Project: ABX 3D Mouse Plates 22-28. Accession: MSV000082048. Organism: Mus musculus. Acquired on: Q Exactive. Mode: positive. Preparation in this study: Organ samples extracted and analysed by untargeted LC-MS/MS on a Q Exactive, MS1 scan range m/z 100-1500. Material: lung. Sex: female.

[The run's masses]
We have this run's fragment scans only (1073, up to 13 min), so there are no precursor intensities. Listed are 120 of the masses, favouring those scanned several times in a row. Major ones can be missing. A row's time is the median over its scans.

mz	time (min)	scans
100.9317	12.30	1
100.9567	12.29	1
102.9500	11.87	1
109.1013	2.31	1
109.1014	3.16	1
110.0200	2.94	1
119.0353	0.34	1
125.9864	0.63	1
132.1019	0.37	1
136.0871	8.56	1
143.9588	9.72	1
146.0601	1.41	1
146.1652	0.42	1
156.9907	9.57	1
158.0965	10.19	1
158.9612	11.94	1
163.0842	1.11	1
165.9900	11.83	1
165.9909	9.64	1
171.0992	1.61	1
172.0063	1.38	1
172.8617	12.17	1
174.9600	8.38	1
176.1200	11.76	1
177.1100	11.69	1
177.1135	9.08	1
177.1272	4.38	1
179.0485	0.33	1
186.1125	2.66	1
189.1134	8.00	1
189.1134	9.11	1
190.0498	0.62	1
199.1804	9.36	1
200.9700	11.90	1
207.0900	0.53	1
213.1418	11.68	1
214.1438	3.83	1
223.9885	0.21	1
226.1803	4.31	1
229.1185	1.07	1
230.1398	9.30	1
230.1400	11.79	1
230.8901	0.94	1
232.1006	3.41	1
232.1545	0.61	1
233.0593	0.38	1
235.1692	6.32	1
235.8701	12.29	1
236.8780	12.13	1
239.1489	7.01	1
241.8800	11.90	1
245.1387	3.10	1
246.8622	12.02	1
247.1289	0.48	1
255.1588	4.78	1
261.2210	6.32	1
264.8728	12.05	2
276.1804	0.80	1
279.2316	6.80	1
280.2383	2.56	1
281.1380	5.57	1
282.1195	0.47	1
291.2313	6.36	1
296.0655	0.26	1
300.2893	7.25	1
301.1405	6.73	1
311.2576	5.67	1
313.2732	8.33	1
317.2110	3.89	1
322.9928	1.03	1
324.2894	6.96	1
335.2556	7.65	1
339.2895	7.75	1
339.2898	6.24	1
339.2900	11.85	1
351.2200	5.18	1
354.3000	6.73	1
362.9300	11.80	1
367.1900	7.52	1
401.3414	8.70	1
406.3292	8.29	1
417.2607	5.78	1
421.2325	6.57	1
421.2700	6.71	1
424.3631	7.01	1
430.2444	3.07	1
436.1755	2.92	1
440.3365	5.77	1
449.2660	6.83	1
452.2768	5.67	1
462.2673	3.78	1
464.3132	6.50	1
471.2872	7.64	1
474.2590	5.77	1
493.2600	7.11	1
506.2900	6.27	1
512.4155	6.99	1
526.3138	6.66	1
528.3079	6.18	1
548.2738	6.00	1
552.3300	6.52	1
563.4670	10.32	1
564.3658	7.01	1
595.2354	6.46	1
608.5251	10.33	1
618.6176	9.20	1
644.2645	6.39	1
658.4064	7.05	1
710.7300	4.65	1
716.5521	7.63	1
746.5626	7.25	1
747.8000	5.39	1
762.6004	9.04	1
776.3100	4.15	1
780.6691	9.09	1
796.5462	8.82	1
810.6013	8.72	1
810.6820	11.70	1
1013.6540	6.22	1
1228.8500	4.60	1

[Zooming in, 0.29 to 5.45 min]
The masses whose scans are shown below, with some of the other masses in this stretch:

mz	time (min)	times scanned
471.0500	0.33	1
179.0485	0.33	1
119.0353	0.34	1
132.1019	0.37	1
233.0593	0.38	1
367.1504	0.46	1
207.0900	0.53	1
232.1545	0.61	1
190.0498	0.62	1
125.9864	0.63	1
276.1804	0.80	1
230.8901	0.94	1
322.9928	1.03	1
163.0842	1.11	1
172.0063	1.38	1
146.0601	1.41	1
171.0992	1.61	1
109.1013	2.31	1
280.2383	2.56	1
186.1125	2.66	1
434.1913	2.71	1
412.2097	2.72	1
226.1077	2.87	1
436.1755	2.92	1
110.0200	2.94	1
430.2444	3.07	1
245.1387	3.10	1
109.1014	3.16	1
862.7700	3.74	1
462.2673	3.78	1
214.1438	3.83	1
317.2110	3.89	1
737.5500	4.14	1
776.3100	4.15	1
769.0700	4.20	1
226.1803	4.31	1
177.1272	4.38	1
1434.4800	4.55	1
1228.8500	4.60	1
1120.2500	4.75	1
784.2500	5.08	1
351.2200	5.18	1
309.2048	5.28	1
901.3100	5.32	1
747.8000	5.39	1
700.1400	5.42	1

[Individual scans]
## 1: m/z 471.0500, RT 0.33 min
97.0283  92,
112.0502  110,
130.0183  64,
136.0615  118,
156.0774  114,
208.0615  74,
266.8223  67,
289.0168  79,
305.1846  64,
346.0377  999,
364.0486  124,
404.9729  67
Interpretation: Low-mass fragments fit 136.0615 C5H6N5+, 112.0502 C4H6N3O+, 97.0283 C5H5O2+.

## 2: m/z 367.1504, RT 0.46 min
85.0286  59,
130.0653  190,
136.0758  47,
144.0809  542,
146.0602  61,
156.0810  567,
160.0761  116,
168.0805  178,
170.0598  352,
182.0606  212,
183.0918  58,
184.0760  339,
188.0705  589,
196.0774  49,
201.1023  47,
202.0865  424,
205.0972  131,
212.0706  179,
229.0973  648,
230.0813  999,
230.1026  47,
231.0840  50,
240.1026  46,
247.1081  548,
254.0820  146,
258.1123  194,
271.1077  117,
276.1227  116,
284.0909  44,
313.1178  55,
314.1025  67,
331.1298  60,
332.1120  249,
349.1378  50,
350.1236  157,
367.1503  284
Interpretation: Formula only (level 4): C17H22N2O7, [M+H]+.
Assigned peaks: m/z 367.1503 C17H23N2O7+ (precursor); m/z 350.1236 C17H20NO7+; m/z 332.1120 C17H18NO6+; m/z 331.1298 C17H19N2O5+; m/z 314.1025 C17H16NO5+; m/z 313.1178 C17H17N2O4+; m/z 284.0909 C16H14NO4+; m/z 276.1227 C15H18NO4+; m/z 271.1077 C15H15N2O3+; m/z 258.1123 C15H16NO3+; m/z 254.0820 C15H12NO3+; m/z 247.1081 C13H15N2O3+; m/z 240.1026 C15H14NO2+; m/z 230.0813 C13H12NO3+; m/z 229.0973 C13H13N2O2+; m/z 205.0972 C11H13N2O2+; m/z 202.0865 C12H12NO2+; m/z 201.1023 C12H13N2O+; m/z 188.0705 C11H10NO2+; m/z 184.0760 C12H10NO+; m/z 183.0918 C12H11N2+; m/z 182.0606 C12H8NO+; m/z 170.0598 C11H8NO+; m/z 168.0805 C12H10N+; m/z 160.0761 C10H10NO+; m/z 156.0810 C11H10N+; m/z 146.0602 C9H8NO+; m/z 144.0809 C10H10N+; m/z 136.0758 C8H10NO+; m/z 130.0653 C9H8N+; m/z 85.0286 C4H5O2+

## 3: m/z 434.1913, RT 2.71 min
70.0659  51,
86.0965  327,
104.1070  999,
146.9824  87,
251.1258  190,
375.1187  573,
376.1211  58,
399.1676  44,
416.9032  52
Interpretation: Tentatively the lipid LPC 9:1;O (C17H34NO8P, [M+Na]+). Estimated probability 0.51.
Assigned peaks: m/z 375.1187 C14H25NaO8P+; m/z 251.1258 C12H20NaO4+; m/z 146.9824 C2H5NaO4P+; m/z 104.1070 C5H14NO+; m/z 86.0965 C5H12N+; m/z 70.0659 C4H8N+

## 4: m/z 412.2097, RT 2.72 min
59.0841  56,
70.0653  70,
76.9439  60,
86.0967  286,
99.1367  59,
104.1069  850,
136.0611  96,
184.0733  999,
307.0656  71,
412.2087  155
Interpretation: Elutes with scan 3, and together they fit one molecule, C17H34NO8P, as [M+Na]+ there and [M+H]+ here. The ion is then C17H35NO8P+.
Assigned peaks: m/z 412.2087 C17H35NO8P+ (precursor); m/z 184.0733 C5H15NO4P+; m/z 136.0611 C4H10NO4+; m/z 104.1069 C5H14NO+; m/z 86.0967 C5H12N+; m/z 70.0653 C4H8N+

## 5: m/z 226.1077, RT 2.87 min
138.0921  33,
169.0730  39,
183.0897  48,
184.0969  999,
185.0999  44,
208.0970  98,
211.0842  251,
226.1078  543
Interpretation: Likely formula C11H15NO4 ([M+H]+, ion C11H16NO4+). Estimated probability 0.76.
Chance of each structure for C11H15NO4 [M+H]+: N-(3,4,5-trimethoxyphenyl)acetamide, COc1cc(NC(C)=O)cc(OC)c1OC 18%; 1-(2-amino-3,4,5-trimethoxyphenyl)ethanone, COc1cc(C(C)=O)c(N)c(OC)c1OC 16%; none of these 66%
Assigned peaks: m/z 226.1078 C11H16NO4+ (precursor); m/z 211.0842 C10H13NO4+•; m/z 208.0970 C11H14NO3+; m/z 184.0969 C9H14NO3+

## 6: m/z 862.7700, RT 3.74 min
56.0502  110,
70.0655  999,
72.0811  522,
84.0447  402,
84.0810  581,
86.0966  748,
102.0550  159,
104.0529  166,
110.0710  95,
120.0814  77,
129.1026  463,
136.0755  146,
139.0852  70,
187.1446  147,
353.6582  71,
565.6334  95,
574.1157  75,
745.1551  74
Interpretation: Low-mass fragments fit 136.0755 C8H10NO+, 129.1026 C6H13N2O+, 120.0814 C8H10N+, 110.0710 C5H8N3+, 102.0550 C4H8NO2+, 86.0966 C5H12N+, 84.0810 C5H10N+, 84.0447 C4H6NO+, 72.0811 C4H10N+, 70.0655 C4H8N+, 56.0502 C3H6N+. Often a marker: 86.0966 (leucine or isoleucine immonium), 84.0810 (lysine or pipecolate immonium), 84.0447 (glutamate or glutamine fragment); isomers are possible.

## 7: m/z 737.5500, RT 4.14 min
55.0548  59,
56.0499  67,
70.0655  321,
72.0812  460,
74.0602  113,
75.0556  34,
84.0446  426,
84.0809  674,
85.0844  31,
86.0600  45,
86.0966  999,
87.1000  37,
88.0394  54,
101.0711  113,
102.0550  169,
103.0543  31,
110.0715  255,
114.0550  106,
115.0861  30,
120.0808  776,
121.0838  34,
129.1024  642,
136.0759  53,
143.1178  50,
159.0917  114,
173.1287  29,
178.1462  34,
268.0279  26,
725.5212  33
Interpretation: Low-mass fragments fit 159.0917 C10H11N2+, 143.1178 C7H15N2O+, 136.0759 C8H10NO+, 129.1024 C6H13N2O+, 120.0808 C8H10N+, 114.0550 C5H8NO2+, 110.0715 C5H8N3+, 102.0550 C4H8NO2+, 101.0711 C4H9N2O+, 88.0394 C3H6NO2+, 86.0966 C5H12N+, 84.0809 C5H10N+, 84.0446 C4H6NO+, 74.0602 C3H8NO+, 72.0812 C4H10N+, 70.0655 C4H8N+, 56.0499 C3H6N+, 55.0548 C4H7+. Often a marker: 120.0808 (phenylalanine immonium), 110.0715 (histidine immonium), 86.0966 (leucine or isoleucine immonium); isomers are possible.

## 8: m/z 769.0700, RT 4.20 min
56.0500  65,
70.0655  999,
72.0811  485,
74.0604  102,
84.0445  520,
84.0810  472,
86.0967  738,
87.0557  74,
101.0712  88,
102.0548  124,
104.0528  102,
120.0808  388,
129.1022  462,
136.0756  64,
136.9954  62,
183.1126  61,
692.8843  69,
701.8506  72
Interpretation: Low-mass fragments fit 136.0756 C8H10NO+, 129.1022 C6H13N2O+, 120.0808 C8H10N+, 102.0548 C4H8NO2+, 101.0712 C4H9N2O+, 87.0557 C3H7N2O+, 86.0967 C5H12N+, 84.0810 C5H10N+, 84.0445 C4H6NO+, 74.0604 C3H8NO+, 72.0811 C4H10N+, 70.0655 C4H8N+, 56.0500 C3H6N+. Often a marker: 120.0808 (phenylalanine immonium), 86.0967 (leucine or isoleucine immonium), 84.0810 (lysine or pipecolate immonium); isomers are possible.

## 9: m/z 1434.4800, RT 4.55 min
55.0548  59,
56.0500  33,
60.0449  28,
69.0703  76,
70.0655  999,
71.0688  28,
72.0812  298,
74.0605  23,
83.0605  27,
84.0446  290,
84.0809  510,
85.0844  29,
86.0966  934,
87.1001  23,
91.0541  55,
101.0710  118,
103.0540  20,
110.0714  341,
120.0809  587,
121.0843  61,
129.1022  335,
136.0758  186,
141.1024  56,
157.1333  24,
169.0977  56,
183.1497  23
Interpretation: Low-mass fragments fit 169.0977 C8H13N2O2+, 141.1024 C7H13N2O+, 136.0758 C8H10NO+, 129.1022 C6H13N2O+, 120.0809 C8H10N+, 110.0714 C5H8N3+, 101.0710 C4H9N2O+, 91.0541 C7H7+, 86.0966 C5H12N+, 84.0809 C5H10N+, 84.0446 C4H6NO+, 72.0812 C4H10N+, 70.0655 C4H8N+, 69.0703 C5H9+, 55.0548 C4H7+. Often a marker: 136.0758 (tyrosine immonium), 120.0809 (phenylalanine immonium), 110.0714 (histidine immonium); isomers are possible.

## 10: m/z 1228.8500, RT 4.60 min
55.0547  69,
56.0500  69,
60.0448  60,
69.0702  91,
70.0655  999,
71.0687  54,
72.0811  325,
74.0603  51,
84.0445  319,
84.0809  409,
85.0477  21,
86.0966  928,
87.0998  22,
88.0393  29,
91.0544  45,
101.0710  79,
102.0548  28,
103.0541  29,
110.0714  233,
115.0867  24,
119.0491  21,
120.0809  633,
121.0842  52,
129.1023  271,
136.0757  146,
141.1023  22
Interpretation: Low-mass fragments fit 136.0757 C8H10NO+, 129.1023 C6H13N2O+, 120.0809 C8H10N+, 110.0714 C5H8N3+, 101.0710 C4H9N2O+, 86.0966 C5H12N+, 84.0809 C5H10N+, 84.0445 C4H6NO+, 74.0603 C3H8NO+, 72.0811 C4H10N+, 70.0655 C4H8N+, 69.0702 C5H9+, 60.0448 C2H6NO+, 56.0500 C3H6N+, 55.0547 C4H7+. Often a marker: 120.0809 (phenylalanine immonium), 110.0714 (histidine immonium), 86.0966 (leucine or isoleucine immonium); isomers are possible.

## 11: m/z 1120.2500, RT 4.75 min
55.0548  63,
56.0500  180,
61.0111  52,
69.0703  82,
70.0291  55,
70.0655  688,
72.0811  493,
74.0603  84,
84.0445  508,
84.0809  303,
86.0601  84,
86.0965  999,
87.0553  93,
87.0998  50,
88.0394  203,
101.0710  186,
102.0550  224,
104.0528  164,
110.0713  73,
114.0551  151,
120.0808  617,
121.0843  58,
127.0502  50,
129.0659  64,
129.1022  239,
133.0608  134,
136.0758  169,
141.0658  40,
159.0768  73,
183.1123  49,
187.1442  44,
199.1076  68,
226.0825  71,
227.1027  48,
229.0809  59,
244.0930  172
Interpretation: Low-mass fragments fit 159.0768 C6H11N2O3+, 136.0758 C8H10NO+, 129.1022 C6H13N2O+, 129.0659 C5H9N2O2+, 127.0502 C5H7N2O2+, 120.0808 C8H10N+, 114.0551 C5H8NO2+, 110.0713 C5H8N3+, 102.0550 C4H8NO2+, 101.0710 C4H9N2O+, 88.0394 C3H6NO2+, 87.0553 C3H7N2O+, 86.0965 C5H12N+, 86.0601 C4H8NO+, 84.0809 C5H10N+, 84.0445 C4H6NO+, 74.0603 C3H8NO+, 72.0811 C4H10N+, 70.0655 C4H8N+, 70.0291 C3H4NO+, 69.0703 C5H9+, 56.0500 C3H6N+, 55.0548 C4H7+. Often a marker: 136.0758 (tyrosine immonium), 120.0808 (phenylalanine immonium), 86.0965 (leucine or isoleucine immonium); isomers are possible.

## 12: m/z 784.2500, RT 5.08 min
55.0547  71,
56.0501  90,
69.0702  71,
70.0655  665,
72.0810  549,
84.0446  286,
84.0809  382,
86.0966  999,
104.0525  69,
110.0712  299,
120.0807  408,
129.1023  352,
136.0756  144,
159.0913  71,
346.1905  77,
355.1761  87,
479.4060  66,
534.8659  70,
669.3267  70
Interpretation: Low-mass fragments fit 159.0913 C10H11N2+, 136.0756 C8H10NO+, 129.1023 C6H13N2O+, 120.0807 C8H10N+, 110.0712 C5H8N3+, 86.0966 C5H12N+, 84.0809 C5H10N+, 84.0446 C4H6NO+, 72.0810 C4H10N+, 70.0655 C4H8N+, 69.0702 C5H9+, 56.0501 C3H6N+, 55.0547 C4H7+. Often a marker: 120.0807 (phenylalanine immonium), 110.0712 (histidine immonium), 86.0966 (leucine or isoleucine immonium); isomers are possible.

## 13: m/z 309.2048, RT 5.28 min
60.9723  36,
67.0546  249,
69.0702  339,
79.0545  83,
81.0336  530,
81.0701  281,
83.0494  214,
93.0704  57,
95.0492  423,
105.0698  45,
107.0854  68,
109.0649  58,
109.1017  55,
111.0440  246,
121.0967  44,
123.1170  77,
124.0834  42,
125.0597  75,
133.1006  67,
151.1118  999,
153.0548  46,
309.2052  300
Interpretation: Ion formula probably C18H29O4+. Estimated probability 0.69.
Assigned peaks: m/z 309.2052 C18H29O4+ (precursor); m/z 153.0548 C8H9O3+; m/z 151.1118 C10H15O+; m/z 133.1006 C10H13+; m/z 125.0597 C7H9O2+; m/z 123.1170 C9H15+; m/z 111.0440 C6H7O2+; m/z 109.1017 C8H13+; m/z 109.0649 C7H9O+; m/z 107.0854 C8H11+; m/z 105.0698 C8H9+; m/z 95.0492 C6H7O+; m/z 93.0704 C7H9+; m/z 83.0494 C5H7O+; m/z 81.0701 C6H9+; m/z 81.0336 C5H5O+; m/z 79.0545 C6H7+; m/z 69.0702 C5H9+; m/z 67.0546 C5H7+

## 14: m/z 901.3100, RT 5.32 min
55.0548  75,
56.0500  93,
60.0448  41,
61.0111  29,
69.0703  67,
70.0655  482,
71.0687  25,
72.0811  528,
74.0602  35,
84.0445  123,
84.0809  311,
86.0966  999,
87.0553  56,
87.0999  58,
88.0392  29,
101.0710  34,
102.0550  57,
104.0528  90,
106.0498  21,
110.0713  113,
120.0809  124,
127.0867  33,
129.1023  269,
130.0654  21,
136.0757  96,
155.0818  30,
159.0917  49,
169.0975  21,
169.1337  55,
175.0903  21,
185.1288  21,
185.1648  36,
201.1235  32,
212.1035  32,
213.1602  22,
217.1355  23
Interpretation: Low-mass fragments fit 169.1337 C9H17N2O+, 136.0757 C8H10NO+, 129.1023 C6H13N2O+, 120.0809 C8H10N+, 110.0713 C5H8N3+, 102.0550 C4H8NO2+, 87.0553 C3H7N2O+, 86.0966 C5H12N+, 84.0809 C5H10N+, 84.0445 C4H6NO+, 72.0811 C4H10N+, 70.0655 C4H8N+, 69.0703 C5H9+, 56.0500 C3H6N+, 55.0548 C4H7+. Often a marker: 86.0966 (leucine or isoleucine immonium), 84.0809 (lysine or pipecolate immonium), 70.0655 (proline immonium); isomers are possible.

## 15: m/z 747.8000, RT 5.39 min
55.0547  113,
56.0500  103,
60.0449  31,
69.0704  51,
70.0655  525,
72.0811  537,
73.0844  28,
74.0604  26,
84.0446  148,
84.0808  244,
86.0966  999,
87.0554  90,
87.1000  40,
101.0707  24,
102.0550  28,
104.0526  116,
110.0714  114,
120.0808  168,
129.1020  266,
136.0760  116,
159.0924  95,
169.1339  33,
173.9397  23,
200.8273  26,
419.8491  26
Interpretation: Low-mass fragments fit 159.0924 C10H11N2+, 136.0760 C8H10NO+, 129.1020 C6H13N2O+, 120.0808 C8H10N+, 110.0714 C5H8N3+, 87.0554 C3H7N2O+, 86.0966 C5H12N+, 84.0808 C5H10N+, 84.0446 C4H6NO+, 72.0811 C4H10N+, 70.0655 C4H8N+, 69.0704 C5H9+, 56.0500 C3H6N+, 55.0547 C4H7+. Often a marker: 120.0808 (phenylalanine immonium), 86.0966 (leucine or isoleucine immonium), 84.0808 (lysine or pipecolate immonium); isomers are possible.

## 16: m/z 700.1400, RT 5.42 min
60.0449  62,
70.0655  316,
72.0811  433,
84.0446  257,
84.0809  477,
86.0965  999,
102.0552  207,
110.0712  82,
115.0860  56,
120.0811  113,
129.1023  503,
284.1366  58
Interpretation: Low-mass fragments fit 129.1023 C6H13N2O+, 120.0811 C8H10N+, 110.0712 C5H8N3+, 102.0552 C4H8NO2+, 86.0965 C5H12N+, 84.0809 C5H10N+, 84.0446 C4H6NO+, 72.0811 C4H10N+, 70.0655 C4H8N+, 60.0449 C2H6NO+. Often a marker: 86.0965 (leucine or isoleucine immonium), 84.0809 (lysine or pipecolate immonium), 84.0446 (glutamate or glutamine fragment); isomers are possible.

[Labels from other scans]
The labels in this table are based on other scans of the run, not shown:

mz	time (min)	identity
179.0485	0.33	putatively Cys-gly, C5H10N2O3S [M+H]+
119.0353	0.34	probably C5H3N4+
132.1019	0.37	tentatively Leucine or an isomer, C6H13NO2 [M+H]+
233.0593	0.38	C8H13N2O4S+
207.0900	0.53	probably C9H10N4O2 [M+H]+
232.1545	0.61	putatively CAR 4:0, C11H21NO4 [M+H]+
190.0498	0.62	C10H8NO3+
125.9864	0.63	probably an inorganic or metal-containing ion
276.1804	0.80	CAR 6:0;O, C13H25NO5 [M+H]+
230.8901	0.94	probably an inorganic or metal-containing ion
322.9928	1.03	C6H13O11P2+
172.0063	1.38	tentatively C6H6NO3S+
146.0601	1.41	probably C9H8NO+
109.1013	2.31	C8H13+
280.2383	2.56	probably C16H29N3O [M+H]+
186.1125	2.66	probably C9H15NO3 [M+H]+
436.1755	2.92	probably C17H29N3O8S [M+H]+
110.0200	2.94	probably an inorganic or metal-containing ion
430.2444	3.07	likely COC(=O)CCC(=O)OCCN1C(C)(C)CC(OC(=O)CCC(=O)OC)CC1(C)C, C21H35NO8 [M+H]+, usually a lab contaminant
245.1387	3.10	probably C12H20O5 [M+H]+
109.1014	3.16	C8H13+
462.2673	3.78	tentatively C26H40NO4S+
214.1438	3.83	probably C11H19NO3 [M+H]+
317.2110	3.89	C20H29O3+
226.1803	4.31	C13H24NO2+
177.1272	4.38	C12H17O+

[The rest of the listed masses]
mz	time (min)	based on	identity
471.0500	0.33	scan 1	unknown
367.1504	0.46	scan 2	probably C17H22N2O7 [M+H]+
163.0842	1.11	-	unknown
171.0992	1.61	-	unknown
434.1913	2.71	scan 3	tentatively LPC 9:1;O, C17H34NO8P [M+Na]+
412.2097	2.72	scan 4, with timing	probably [M+H]+ of the molecule that gives 434.1913 (tentatively LPC 9:1;O)
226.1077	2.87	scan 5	probably C11H15NO4 [M+H]+
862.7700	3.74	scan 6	unknown
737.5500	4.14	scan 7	unknown
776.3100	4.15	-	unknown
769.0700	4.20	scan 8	unknown
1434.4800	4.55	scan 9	unknown
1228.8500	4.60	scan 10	unknown
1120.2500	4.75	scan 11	unknown
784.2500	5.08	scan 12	unknown
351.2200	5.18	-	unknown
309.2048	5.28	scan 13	tentatively C18H29O4+
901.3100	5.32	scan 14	unknown
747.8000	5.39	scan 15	unknown
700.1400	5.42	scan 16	unknown

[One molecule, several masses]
- At 2.71 min, 2 masses probably come from one molecule, tentatively LPC 9:1;O (C17H34NO8P): 434.1913 [M+Na]+ and 412.2097 [M+H]+.